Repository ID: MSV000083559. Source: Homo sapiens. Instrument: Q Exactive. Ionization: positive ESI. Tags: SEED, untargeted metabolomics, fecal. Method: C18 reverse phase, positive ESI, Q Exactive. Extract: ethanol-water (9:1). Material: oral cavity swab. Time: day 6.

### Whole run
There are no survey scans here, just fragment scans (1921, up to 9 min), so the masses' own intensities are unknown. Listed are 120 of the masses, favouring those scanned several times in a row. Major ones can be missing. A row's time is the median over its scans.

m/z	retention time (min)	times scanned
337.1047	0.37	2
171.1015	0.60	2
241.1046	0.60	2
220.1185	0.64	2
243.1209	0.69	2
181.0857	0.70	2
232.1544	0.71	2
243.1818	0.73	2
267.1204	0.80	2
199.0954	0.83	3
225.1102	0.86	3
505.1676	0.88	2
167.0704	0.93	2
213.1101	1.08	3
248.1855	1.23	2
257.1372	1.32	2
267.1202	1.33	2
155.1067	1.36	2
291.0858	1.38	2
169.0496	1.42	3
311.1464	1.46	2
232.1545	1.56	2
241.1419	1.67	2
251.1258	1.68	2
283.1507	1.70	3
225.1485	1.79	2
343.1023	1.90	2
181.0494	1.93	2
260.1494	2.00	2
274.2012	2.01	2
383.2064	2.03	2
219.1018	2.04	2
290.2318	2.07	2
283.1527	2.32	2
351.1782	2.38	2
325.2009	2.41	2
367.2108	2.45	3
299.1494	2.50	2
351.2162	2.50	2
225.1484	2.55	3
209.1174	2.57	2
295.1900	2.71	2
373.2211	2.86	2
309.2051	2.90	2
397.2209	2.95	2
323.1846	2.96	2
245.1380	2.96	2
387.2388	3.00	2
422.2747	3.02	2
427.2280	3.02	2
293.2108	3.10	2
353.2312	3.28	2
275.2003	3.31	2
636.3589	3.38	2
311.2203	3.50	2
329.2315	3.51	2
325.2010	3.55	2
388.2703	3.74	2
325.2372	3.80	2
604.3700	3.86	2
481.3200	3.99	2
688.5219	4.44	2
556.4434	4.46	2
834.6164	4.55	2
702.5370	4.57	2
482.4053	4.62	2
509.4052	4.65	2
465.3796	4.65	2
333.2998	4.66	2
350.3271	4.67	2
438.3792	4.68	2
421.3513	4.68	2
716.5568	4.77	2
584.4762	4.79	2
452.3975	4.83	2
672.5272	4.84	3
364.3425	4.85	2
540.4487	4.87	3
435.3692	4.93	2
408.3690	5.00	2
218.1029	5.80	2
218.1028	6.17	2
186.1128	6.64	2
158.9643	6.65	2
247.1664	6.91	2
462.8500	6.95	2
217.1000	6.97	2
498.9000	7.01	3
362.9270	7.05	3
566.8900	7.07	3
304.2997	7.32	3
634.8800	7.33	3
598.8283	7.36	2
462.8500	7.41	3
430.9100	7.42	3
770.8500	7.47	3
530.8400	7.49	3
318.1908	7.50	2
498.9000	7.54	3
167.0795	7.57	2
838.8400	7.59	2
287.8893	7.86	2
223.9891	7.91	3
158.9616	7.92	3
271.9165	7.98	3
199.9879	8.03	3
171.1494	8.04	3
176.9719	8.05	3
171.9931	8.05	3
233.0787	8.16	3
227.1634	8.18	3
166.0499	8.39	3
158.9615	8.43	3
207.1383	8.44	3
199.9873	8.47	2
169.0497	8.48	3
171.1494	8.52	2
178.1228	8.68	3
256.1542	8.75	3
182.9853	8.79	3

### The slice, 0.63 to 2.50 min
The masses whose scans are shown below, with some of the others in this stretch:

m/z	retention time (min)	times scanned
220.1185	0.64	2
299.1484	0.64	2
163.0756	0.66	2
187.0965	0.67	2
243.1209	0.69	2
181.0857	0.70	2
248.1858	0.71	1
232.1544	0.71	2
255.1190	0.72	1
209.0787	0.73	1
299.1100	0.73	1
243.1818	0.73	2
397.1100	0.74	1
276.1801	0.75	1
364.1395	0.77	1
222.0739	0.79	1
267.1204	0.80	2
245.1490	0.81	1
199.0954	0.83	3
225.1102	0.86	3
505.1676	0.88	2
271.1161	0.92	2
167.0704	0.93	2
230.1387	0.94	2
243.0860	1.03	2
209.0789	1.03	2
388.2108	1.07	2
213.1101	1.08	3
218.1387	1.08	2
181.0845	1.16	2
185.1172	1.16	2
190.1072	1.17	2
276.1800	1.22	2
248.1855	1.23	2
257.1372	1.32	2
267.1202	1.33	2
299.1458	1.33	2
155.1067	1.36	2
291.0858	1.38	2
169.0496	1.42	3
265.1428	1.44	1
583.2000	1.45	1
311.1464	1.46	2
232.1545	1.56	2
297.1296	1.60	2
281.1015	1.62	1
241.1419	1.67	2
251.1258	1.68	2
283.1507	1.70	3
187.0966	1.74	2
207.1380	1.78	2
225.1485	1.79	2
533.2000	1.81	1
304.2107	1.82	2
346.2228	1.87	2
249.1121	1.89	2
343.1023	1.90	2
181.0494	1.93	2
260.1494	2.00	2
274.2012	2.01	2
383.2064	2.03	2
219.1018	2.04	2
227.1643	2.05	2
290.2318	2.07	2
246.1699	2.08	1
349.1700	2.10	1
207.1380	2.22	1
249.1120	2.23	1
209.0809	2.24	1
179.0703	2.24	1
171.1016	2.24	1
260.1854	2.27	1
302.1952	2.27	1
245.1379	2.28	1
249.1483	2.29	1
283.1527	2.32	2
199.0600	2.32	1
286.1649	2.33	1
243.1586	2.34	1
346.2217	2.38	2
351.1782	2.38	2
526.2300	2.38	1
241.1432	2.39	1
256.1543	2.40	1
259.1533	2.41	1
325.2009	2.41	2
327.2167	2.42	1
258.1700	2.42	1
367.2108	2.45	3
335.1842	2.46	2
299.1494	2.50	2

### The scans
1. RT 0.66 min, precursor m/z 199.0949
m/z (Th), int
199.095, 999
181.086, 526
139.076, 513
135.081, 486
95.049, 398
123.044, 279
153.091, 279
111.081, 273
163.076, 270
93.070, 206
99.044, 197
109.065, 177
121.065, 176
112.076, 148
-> By mass alone: 135.081 C9H11O+, 123.044 C7H7O2+, 121.065 C8H9O+, 111.081 C7H11O+, 109.065 C7H9O+, 99.044 C5H7O2+, 95.049 C6H7O+, 93.070 C7H9+.

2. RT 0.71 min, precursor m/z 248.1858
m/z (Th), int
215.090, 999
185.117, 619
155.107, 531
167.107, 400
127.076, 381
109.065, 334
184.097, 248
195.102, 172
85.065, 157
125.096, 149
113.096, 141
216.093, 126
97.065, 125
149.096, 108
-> C12H26NO4+; most likely C12H22O4 as [M+NH4]+. No structure assigned.
Fragment ions: 185.117 C10H17O3+; 167.107 C10H15O2+; 155.107 C9H15O2+; 149.096 C10H13O+; 127.076 C7H11O2+; 125.096 C8H13O+; 113.096 C7H13O+; 109.065 C7H9O+; 97.065 C6H9O+; 85.065 C5H9O+

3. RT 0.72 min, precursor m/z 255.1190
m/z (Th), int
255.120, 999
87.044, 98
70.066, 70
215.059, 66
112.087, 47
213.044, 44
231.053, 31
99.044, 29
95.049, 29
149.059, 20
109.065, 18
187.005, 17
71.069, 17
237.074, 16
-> By mass alone: 112.087 C5H10N3+, 99.044 C5H7O2+, 87.044 C4H7O2+.

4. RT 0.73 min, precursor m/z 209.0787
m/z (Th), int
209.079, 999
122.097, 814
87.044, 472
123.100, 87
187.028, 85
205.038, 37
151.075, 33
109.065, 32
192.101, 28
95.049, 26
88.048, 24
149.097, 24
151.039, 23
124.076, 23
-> Ion formula C9H14NaO4+; adduct and structure open. Another ion of the same compound would help confirm this.

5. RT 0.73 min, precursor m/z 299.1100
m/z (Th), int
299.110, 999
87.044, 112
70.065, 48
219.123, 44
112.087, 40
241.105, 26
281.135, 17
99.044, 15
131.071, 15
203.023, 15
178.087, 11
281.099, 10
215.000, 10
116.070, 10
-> By mass alone: 131.071 C6H11O3+, 116.070 C5H10NO2+, 112.087 C5H10N3+, 99.044 C5H7O2+, 87.044 C4H7O2+, 70.065 C4H8N+.

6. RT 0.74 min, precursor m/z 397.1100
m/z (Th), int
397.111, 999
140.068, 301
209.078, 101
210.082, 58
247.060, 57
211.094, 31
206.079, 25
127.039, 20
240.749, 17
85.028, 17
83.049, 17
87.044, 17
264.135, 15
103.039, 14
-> Tentative composition C16H22NaO10+. A better scan would help confirm this.

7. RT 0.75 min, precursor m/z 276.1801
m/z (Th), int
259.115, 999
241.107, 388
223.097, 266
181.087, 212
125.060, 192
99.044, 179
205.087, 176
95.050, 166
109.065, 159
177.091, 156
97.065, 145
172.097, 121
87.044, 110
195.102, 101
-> Ion formula C13H26NO5+; adduct and structure open. Another ion of the same compound would help confirm this.

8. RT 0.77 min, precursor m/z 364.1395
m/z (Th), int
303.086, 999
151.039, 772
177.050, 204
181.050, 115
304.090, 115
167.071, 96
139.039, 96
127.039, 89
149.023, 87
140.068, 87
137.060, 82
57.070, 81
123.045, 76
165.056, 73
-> Tentative composition C18H22NO7+.
Fragment ions: 303.086 C16H15O6+ (loss of C2H7NO); 181.050 C9H9O4+; 167.071 C9H11O3+; 165.056 C9H9O3+; 151.039 C8H7O3+; 149.023 C8H5O3+; 139.039 C7H7O3+; 137.060 C8H9O2+; 127.039 C6H7O3+; 123.045 C7H7O2+; 57.070 C4H9+

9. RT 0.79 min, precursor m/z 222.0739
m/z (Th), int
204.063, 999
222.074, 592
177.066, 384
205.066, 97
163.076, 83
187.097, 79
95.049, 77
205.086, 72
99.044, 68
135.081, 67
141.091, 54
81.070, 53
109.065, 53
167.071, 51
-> C9H13NNaO4+; most likely C9H13NO4 as [M+Na]+. No structure assigned. A better scan would help confirm this.
Fragment ions: 222.074 C9H13NNaO4+ precursor; 204.063 C9H11NNaO3+ (loss of H2O); 167.071 C9H11O3+ (loss of H2NNaO); 141.091 C8H13O2+ (loss of CNNaO2); 135.081 C9H11O+ (loss of H2NNaO3); 109.065 C7H9O+; 99.044 C5H7O2+; 95.049 C6H7O+; 81.070 C6H9+

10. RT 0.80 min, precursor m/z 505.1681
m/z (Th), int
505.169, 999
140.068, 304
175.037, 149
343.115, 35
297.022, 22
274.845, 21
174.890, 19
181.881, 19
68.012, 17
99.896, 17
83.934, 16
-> Tentative composition C23H30NaO11+. Another ion of the same compound would help confirm this.

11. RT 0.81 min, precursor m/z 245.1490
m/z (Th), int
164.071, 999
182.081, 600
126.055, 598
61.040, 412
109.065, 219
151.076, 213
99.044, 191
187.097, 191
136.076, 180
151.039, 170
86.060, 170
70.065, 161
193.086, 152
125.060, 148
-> Candidate ion formulas, none certain: C11H21N2O4+ 0.29. By mass alone: 126.055 C6H8NO2+, 109.065 C7H9O+, 99.044 C5H7O2+, 86.060 C4H8NO+, 70.065 C4H8N+.

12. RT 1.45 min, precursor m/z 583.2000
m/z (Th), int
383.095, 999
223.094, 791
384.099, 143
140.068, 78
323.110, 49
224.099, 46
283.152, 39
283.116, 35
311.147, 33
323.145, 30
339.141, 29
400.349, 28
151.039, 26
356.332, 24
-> C25H36NaO14+; most likely C25H36O14 as [M+Na]+. No structure assigned.
Fragment ions: 383.095 C15H20NaO10+; 323.110 C14H20NaO7+; 223.094 C10H16NaO4+

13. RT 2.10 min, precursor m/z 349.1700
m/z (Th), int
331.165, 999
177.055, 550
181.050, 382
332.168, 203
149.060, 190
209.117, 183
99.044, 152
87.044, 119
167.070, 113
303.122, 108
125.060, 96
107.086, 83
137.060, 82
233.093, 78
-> By mass alone: 125.060 C7H9O2+, 107.086 C8H11+, 99.044 C5H7O2+, 87.044 C4H7O2+.

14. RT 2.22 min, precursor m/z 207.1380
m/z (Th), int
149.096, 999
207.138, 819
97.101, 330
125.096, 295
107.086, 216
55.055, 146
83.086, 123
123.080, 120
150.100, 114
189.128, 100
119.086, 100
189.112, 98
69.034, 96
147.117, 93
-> Ion formula C13H19O2+; adduct and structure open.
Fragment ions: 207.138 C13H19O2+ precursor; 189.128 C13H17O+ (loss of H2O); 149.096 C10H13O+ (loss of C3H6O); 147.117 C11H15+ (loss of C2H4O2); 125.096 C8H13O+ (loss of C5H6O); 119.086 C9H11+ (loss of C4H8O2); 107.086 C8H11+; 97.101 C7H13+; 83.086 C6H11+; 69.034 C4H5O+; 55.055 C4H7+

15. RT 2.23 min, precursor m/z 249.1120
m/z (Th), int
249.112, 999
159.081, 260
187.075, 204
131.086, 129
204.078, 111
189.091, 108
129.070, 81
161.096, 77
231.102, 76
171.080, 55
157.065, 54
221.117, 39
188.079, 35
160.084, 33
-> Ion formula C14H17O4+; adduct and structure open.
Fragment ions: 249.112 C14H17O4+ precursor; 231.102 C14H15O3+ (loss of H2O); 221.117 C13H17O3+ (loss of CO); 204.078 C12H12O3+•; 189.091 C12H13O2+ (loss of C2H4O2); 187.075 C12H11O2+ (loss of C2H6O2); 171.080 C12H11O+ (loss of C2H6O3); 161.096 C11H13O+ (loss of C3H4O3); 159.081 C11H11O+ (loss of C3H6O3); 157.065 C11H9O+ (loss of C3H8O3); 131.086 C10H11+; 129.070 C10H9+

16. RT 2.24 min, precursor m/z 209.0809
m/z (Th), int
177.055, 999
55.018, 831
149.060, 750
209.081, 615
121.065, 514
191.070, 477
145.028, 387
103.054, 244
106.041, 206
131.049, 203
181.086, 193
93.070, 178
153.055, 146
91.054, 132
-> Formula C11H12O4, ion [M+H]+. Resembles Sinapaldehyde (COc1cc(C=CC=O)cc(OC)c1O) but not peak for peak; possibly an isomer. Class: Phenols.
Fragment ions: 209.081 C11H13O4+ precursor; 191.070 C11H11O3+ (loss of H2O); 177.055 C10H9O3+ (loss of CH4O); 153.055 C8H9O3+ (loss of C3H4O); 149.060 C9H9O2+ (loss of C2H4O2); 145.028 C9H5O2+; 131.049 C9H7O+ (loss of C2H6O3); 121.065 C8H9O+ (loss of C3H4O3); 103.054 C8H7+; 93.070 C7H9+; 91.054 C7H7+; 55.018 C3H3O+

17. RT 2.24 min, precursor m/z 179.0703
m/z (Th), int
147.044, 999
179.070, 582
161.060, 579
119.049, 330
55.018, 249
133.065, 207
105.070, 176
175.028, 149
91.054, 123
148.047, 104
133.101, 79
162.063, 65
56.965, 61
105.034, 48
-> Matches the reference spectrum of Coniferyl aldehyde. Formula C10H10O3, ion [M+H]+, structure COc1cc(C=CC=O)ccc1O.
Fragment ions: 179.070 C10H11O3+ precursor; 161.060 C10H9O2+ (loss of H2O); 147.044 C9H7O2+ coumaroyl acylium; 133.065 C9H9O+ (loss of CH2O2); 119.049 C8H7O+ (loss of C2H4O2); 105.070 C8H9+ (loss of C2H2O3); 91.054 C7H7+ benzyl/tropylium; 55.018 C3H3O+

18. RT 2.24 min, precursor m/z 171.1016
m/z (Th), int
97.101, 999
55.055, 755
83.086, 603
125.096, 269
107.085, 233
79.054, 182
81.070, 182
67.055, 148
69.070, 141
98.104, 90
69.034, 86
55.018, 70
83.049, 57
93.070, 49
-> Ion formula C9H15O3+; adduct and structure open.
Fragment ions: 125.096 C8H13O+ (loss of CH2O2); 107.085 C8H11+ (loss of CH2O2 + H2O); 97.101 C7H13+ (loss of C2H2O3); 93.070 C7H9+ (loss of C2H6O3); 83.086 C6H11+ (loss of C3H4O3); 83.049 C5H7O+ (loss of C4H8O2); 81.070 C6H9+ (loss of C3H6O3); 79.054 C6H7+ (loss of C3H8O3); 69.070 C5H9+; 69.034 C4H5O+; 67.055 C5H7+; 55.055 C4H7+; 55.018 C3H3O+

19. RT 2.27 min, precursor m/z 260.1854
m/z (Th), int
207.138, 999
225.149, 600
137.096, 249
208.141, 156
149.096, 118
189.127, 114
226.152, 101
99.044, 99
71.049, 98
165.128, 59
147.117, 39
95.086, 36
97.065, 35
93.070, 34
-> C13H26NO4+; most likely C13H22O4 as [M+NH4]+. No structure assigned.
Fragment ions: 225.149 C13H21O3+ (loss of H2O + NH3); 207.138 C13H19O2+ (loss of 2 H2O + NH3); 189.127 C13H17O+; 165.128 C11H17O+; 149.096 C10H13O+; 137.096 C9H13O+; 99.044 C5H7O2+; 71.049 C4H7O+

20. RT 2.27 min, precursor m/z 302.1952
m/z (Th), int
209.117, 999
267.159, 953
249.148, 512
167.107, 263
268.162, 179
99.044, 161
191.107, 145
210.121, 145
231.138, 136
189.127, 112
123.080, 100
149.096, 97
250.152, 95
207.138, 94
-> C15H28NO5+; most likely C15H24O5 as [M+NH4]+. No structure assigned.
Fragment ions: 267.159 C15H23O4+ (loss of H2O + NH3); 249.148 C15H21O3+ (loss of 2 H2O + NH3); 231.138 C15H19O2+; 209.117 C12H17O3+; 207.138 C13H19O2+; 191.107 C12H15O2+; 189.127 C13H17O+; 167.107 C10H15O2+; 149.096 C10H13O+; 99.044 C5H7O2+

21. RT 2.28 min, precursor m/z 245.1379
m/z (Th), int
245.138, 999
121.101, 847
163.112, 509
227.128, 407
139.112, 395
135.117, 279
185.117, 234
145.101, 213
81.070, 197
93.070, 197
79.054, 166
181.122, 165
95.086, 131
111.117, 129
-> C12H21O5+; most likely C12H20O5 as [M+H]+. No structure assigned.
Fragment ions: 245.138 C12H21O5+ precursor; 227.128 C12H19O4+ (loss of H2O); 185.117 C10H17O3+ (loss of C2H4O2); 181.122 C11H17O2+ (loss of CH2O2 + H2O); 163.112 C11H15O+; 145.101 C11H13+; 139.112 C9H15O+; 135.117 C10H15+; 121.101 C9H13+; 111.117 C8H15+; 95.086 C7H11+; 93.070 C7H9+; 81.070 C6H9+; 79.054 C6H7+
Structure candidates for C12H20O5 [M+H]+, most likely first: 9% Pandangolide 1a, CC1CCCCCC(O)C(=O)C(O)CC(=O)O1; 5% 6-[5-(carboxymethyl)oxolan-2-yl]hexanoic acid, O=C(O)CCCCCC1CCC(CC(=O)O)O1; 3% O=C(O)CCCCCCCC1OC(=O)CC1O; 83% other

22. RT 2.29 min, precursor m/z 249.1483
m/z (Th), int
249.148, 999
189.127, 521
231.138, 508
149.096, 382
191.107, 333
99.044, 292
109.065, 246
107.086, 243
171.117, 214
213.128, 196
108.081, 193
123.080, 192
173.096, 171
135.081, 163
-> Comes out with scan 20, and together they fit one molecule, C15H24O5, as [M+NH4]+ there and [M+H-2H2O]+ here. So this ion is probably C15H21O3+.
Fragment ions: 249.148 C15H21O3+ precursor; 231.138 C15H19O2+ (loss of H2O); 213.128 C15H17O+ (loss of 2 H2O); 191.107 C12H15O2+ (loss of C3H6O); 189.127 C13H17O+ (loss of C2H4O2); 173.096 C12H13O+ (loss of C3H8O2); 171.117 C13H15+ (loss of C2H6O3); 149.096 C10H13O+; 135.081 C9H11O+; 109.065 C7H9O+; 107.086 C8H11+; 99.044 C5H7O2+

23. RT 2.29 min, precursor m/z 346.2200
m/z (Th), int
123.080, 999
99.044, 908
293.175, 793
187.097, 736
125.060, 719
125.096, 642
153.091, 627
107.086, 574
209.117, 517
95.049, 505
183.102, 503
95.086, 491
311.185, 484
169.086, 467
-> C17H32NO6+; most likely C17H28O6 as [M+NH4]+. No structure assigned.
Fragment ions: 311.185 C17H27O5+ (loss of H2O + NH3); 293.175 C17H25O4+ (loss of 2 H2O + NH3); 187.097 C9H15O4+; 183.102 C10H15O3+; 169.086 C9H13O3+; 153.091 C9H13O2+; 125.096 C8H13O+; 125.060 C7H9O2+; 107.086 C8H11+; 99.044 C5H7O2+; 95.086 C7H11+; 95.049 C6H7O+

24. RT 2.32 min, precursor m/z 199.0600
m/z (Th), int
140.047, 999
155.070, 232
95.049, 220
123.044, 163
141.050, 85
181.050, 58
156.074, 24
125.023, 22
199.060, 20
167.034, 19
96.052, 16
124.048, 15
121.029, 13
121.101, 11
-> [M+H]+, C9H10O5, COc1cc(C(=O)O)cc(OC)c1O, Syringic acid [level 2] Stereochemistry is not determined.
Fragment ions: 199.060 C9H11O5+ precursor; 181.050 C9H9O4+ (loss of H2O); 167.034 C8H7O4+ (loss of CH4O); 155.070 C8H11O3+ (loss of CO2); 140.047 C7H8O3+•; 125.023 C6H5O3+ (loss of C3H6O2); 123.044 C7H7O2+ (loss of C2H4O3); 121.029 C7H5O2+ (loss of C2H6O3); 95.049 C6H7O+

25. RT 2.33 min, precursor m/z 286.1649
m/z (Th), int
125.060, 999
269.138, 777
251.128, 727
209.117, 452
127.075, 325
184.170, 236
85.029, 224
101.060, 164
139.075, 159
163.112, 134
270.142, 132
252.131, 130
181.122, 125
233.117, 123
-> Ion formula C14H24NO5+; adduct and structure open.
Fragment ions: 269.138 C14H21O5+ (loss of NH3); 251.128 C14H19O4+ (loss of H2O + NH3); 233.117 C14H17O3+ (loss of 2 H2O + NH3); 209.117 C12H17O3+ (loss of C2H7NO2); 184.170 C11H22NO+; 181.122 C11H17O2+; 163.112 C11H15O+; 139.075 C8H11O2+; 127.075 C7H11O2+; 125.060 C7H9O2+; 101.060 C5H9O2+; 85.029 C4H5O2+

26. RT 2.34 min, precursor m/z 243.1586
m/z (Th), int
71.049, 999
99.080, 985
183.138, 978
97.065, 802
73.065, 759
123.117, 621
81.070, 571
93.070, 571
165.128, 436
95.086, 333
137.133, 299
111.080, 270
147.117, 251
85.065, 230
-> C13H23O4+; most likely C13H22O4 as [M+H]+. No structure assigned.
Fragment ions: 183.138 C11H19O2+ (loss of C2H4O2); 165.128 C11H17O+ (loss of C2H6O3); 147.117 C11H15+; 137.133 C10H17+; 123.117 C9H15+; 111.080 C7H11O+; 99.080 C6H11O+; 97.065 C6H9O+; 95.086 C7H11+; 93.070 C7H9+; 85.065 C5H9O+; 81.070 C6H9+; 73.065 C4H9O+; 71.049 C4H7O+

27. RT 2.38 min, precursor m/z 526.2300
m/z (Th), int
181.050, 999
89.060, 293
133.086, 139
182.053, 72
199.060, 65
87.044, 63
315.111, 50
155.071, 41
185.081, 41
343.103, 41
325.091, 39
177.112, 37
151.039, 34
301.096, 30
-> Candidate ion formulas, none certain: C25H36NO11+ 0.26. By mass alone: 133.086 C6H13O3+, 89.060 C4H9O2+, 87.044 C4H7O2+.

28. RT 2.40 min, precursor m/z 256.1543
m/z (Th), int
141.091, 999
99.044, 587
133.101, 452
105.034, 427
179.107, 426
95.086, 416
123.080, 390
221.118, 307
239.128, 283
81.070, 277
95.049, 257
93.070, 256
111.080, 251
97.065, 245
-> Ion formula C13H22NO4+; adduct and structure open.
Fragment ions: 239.128 C13H19O4+ (loss of NH3); 221.118 C13H17O3+ (loss of H2O + NH3); 179.107 C11H15O2+ (loss of C2H7NO2); 141.091 C8H13O2+; 133.101 C10H13+; 111.080 C7H11O+; 105.034 C7H5O+; 99.044 C5H7O2+; 97.065 C6H9O+; 95.086 C7H11+; 95.049 C6H7O+; 93.070 C7H9+; 81.070 C6H9+

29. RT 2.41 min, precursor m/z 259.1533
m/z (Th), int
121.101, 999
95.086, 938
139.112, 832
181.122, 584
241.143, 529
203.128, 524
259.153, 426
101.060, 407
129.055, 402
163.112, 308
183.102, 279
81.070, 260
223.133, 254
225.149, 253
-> C13H23O5+; most likely C13H22O5 as [M+H]+. No structure assigned.
Fragment ions: 259.153 C13H23O5+ precursor; 241.143 C13H21O4+ (loss of H2O); 223.133 C13H19O3+ (loss of 2 H2O); 203.128 C10H19O4+ (loss of C3H4O); 183.102 C10H15O3+ (loss of C3H8O2); 181.122 C11H17O2+ (loss of C2H6O3); 163.112 C11H15O+; 139.112 C9H15O+; 129.055 C6H9O3+; 121.101 C9H13+; 101.060 C5H9O2+; 95.086 C7H11+; 81.070 C6H9+
Structure candidates for C13H22O5 [M+H]+, most likely first: 9% 10-(oxiran-2-ylmethoxy)-10-oxodecanoic acid, O=C(O)CCCCCCCCC(=O)OCC1CO1; 3% O=C1CCCCCCCCC(=O)OCC(O)CO1 (in silico); 88% other

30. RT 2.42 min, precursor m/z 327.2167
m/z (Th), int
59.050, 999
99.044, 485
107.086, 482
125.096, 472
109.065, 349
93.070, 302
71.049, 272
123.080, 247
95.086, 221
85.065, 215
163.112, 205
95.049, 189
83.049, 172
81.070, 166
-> C18H31O5+; most likely C18H30O5 as [M+H]+. No structure assigned.
Fragment ions: 163.112 C11H15O+; 125.096 C8H13O+; 109.065 C7H9O+; 107.086 C8H11+; 99.044 C5H7O2+; 95.086 C7H11+; 95.049 C6H7O+; 93.070 C7H9+; 85.065 C5H9O+; 83.049 C5H7O+; 81.070 C6H9+; 71.049 C4H7O+; 59.050 C3H7O+

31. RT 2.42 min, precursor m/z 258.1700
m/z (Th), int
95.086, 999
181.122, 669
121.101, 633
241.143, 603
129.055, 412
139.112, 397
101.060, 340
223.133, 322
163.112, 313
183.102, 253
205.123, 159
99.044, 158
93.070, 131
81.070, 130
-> Ion formula C13H24NO4+; adduct and structure open.
Fragment ions: 241.143 C13H21O4+ (loss of NH3); 223.133 C13H19O3+ (loss of H2O + NH3); 205.123 C13H17O2+ (loss of 2 H2O + NH3); 183.102 C10H15O3+ (loss of C3H9NO); 181.122 C11H17O2+ (loss of C2H7NO2); 163.112 C11H15O+; 139.112 C9H15O+; 129.055 C6H9O3+; 121.101 C9H13+; 101.060 C5H9O2+; 99.044 C5H7O2+; 95.086 C7H11+; 93.070 C7H9+; 81.070 C6H9+

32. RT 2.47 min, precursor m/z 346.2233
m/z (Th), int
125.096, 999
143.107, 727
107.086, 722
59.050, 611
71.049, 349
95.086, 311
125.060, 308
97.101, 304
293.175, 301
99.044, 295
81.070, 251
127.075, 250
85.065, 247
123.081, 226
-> C17H32NO6+; most likely C17H28O6 as [M+NH4]+. No structure assigned.
Fragment ions: 293.175 C17H25O4+ (loss of 2 H2O + NH3); 143.107 C8H15O2+; 127.075 C7H11O2+; 125.096 C8H13O+; 125.060 C7H9O2+; 107.086 C8H11+; 99.044 C5H7O2+; 97.101 C7H13+; 95.086 C7H11+; 85.065 C5H9O+; 81.070 C6H9+; 71.049 C4H7O+; 59.050 C3H7O+

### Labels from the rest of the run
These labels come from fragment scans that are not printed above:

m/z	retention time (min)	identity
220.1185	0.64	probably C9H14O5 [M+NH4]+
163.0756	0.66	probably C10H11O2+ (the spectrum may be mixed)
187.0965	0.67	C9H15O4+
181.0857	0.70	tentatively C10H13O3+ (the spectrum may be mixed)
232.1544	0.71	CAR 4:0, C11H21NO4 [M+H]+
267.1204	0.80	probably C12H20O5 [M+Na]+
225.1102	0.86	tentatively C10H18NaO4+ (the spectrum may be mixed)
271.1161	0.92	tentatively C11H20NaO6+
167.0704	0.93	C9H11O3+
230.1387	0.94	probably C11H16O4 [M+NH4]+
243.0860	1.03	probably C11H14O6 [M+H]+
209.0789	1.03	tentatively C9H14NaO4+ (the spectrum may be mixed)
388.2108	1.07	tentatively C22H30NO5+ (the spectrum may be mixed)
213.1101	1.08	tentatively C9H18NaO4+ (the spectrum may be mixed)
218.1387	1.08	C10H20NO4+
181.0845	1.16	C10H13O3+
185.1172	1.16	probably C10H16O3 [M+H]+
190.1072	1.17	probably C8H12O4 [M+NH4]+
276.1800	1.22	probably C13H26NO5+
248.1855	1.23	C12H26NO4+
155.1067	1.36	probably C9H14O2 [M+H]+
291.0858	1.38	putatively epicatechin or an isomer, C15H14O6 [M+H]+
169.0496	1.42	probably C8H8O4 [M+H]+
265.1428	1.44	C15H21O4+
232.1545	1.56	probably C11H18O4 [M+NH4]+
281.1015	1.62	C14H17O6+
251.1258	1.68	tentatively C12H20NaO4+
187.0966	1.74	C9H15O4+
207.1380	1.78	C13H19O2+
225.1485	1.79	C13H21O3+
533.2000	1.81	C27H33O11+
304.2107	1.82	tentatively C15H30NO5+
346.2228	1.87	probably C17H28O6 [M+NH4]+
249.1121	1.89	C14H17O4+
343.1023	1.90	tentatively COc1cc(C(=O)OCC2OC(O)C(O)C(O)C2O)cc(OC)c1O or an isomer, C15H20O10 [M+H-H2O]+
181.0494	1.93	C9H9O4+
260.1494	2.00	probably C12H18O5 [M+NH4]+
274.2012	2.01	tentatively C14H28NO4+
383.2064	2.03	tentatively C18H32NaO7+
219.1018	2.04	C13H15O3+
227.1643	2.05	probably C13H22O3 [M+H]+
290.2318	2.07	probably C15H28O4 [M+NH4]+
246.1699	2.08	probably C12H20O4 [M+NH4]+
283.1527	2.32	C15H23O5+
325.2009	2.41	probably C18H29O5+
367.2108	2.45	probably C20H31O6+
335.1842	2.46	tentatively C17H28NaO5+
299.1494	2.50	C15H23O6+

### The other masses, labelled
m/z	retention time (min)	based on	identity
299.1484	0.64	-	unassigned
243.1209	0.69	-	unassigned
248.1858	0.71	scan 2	probably C12H22O4 [M+NH4]+
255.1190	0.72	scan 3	unassigned
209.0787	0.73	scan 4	probably C9H14NaO4+
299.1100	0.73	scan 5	unassigned
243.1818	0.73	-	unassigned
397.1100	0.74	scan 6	tentatively C16H22NaO10+
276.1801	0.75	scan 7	probably C13H26NO5+
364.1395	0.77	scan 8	tentatively C18H22NO7+
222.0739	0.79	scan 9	probably C9H13NO4 [M+Na]+
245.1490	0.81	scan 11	unassigned
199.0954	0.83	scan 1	unassigned
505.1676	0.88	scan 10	tentatively C23H30NaO11+
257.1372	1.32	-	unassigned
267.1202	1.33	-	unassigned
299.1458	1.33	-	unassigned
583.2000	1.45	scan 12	probably C25H36O14 [M+Na]+
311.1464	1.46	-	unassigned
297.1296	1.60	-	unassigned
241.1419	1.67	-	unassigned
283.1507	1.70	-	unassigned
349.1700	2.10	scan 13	unassigned
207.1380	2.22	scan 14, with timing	probably [M+H-2H2O]+ of the molecule that gives 260.1854 (C13H22O4)
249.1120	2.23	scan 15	C14H17O4+
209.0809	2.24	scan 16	tentatively Sinapaldehyde or an isomer, C11H12O4 [M+H]+
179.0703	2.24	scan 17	putatively Coniferyl aldehyde, C10H10O3 [M+H]+
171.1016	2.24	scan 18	C9H15O3+
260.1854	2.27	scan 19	probably C13H22O4 [M+NH4]+
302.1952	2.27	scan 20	probably C15H24O5 [M+NH4]+
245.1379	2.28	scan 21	probably C12H20O5 [M+H]+
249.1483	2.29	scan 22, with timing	probably [M+H-2H2O]+ of the molecule that gives 302.1952 (C15H24O5)
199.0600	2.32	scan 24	putatively Syringic acid, C9H10O5 [M+H]+
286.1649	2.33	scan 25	C14H24NO5+
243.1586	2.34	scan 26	probably C13H22O4 [M+H]+
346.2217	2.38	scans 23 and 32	probably C17H28O6 [M+NH4]+
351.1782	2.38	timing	probably [M+Na]+ of the molecule that gives 346.2217 (C17H28O6)
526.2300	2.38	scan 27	unassigned
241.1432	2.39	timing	probably [M+H-H2O]+ of the molecule that gives 259.1533 (C13H22O5)
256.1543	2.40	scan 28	C13H22NO4+
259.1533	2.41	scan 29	probably C13H22O5 [M+H]+
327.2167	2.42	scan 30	probably C18H30O5 [M+H]+
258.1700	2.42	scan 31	C13H24NO4+

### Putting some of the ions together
- At 2.27 min, 2 masses probably come from one molecule, C13H22O4: 260.1854 [M+NH4]+ and 207.1380 [M+H-2H2O]+.
- At 2.27 min, 2 masses probably come from one molecule, C15H24O5: 302.1952 [M+NH4]+ and 249.1483 [M+H-2H2O]+.
- At 2.38 min, 2 masses probably come from one molecule, C17H28O6: 346.2217 [M+NH4]+ and 351.1782 [M+Na]+.
- At 2.41 min, 2 masses probably come from one molecule, C13H22O5: 259.1533 [M+H]+ and 241.1432 [M+H-H2O]+.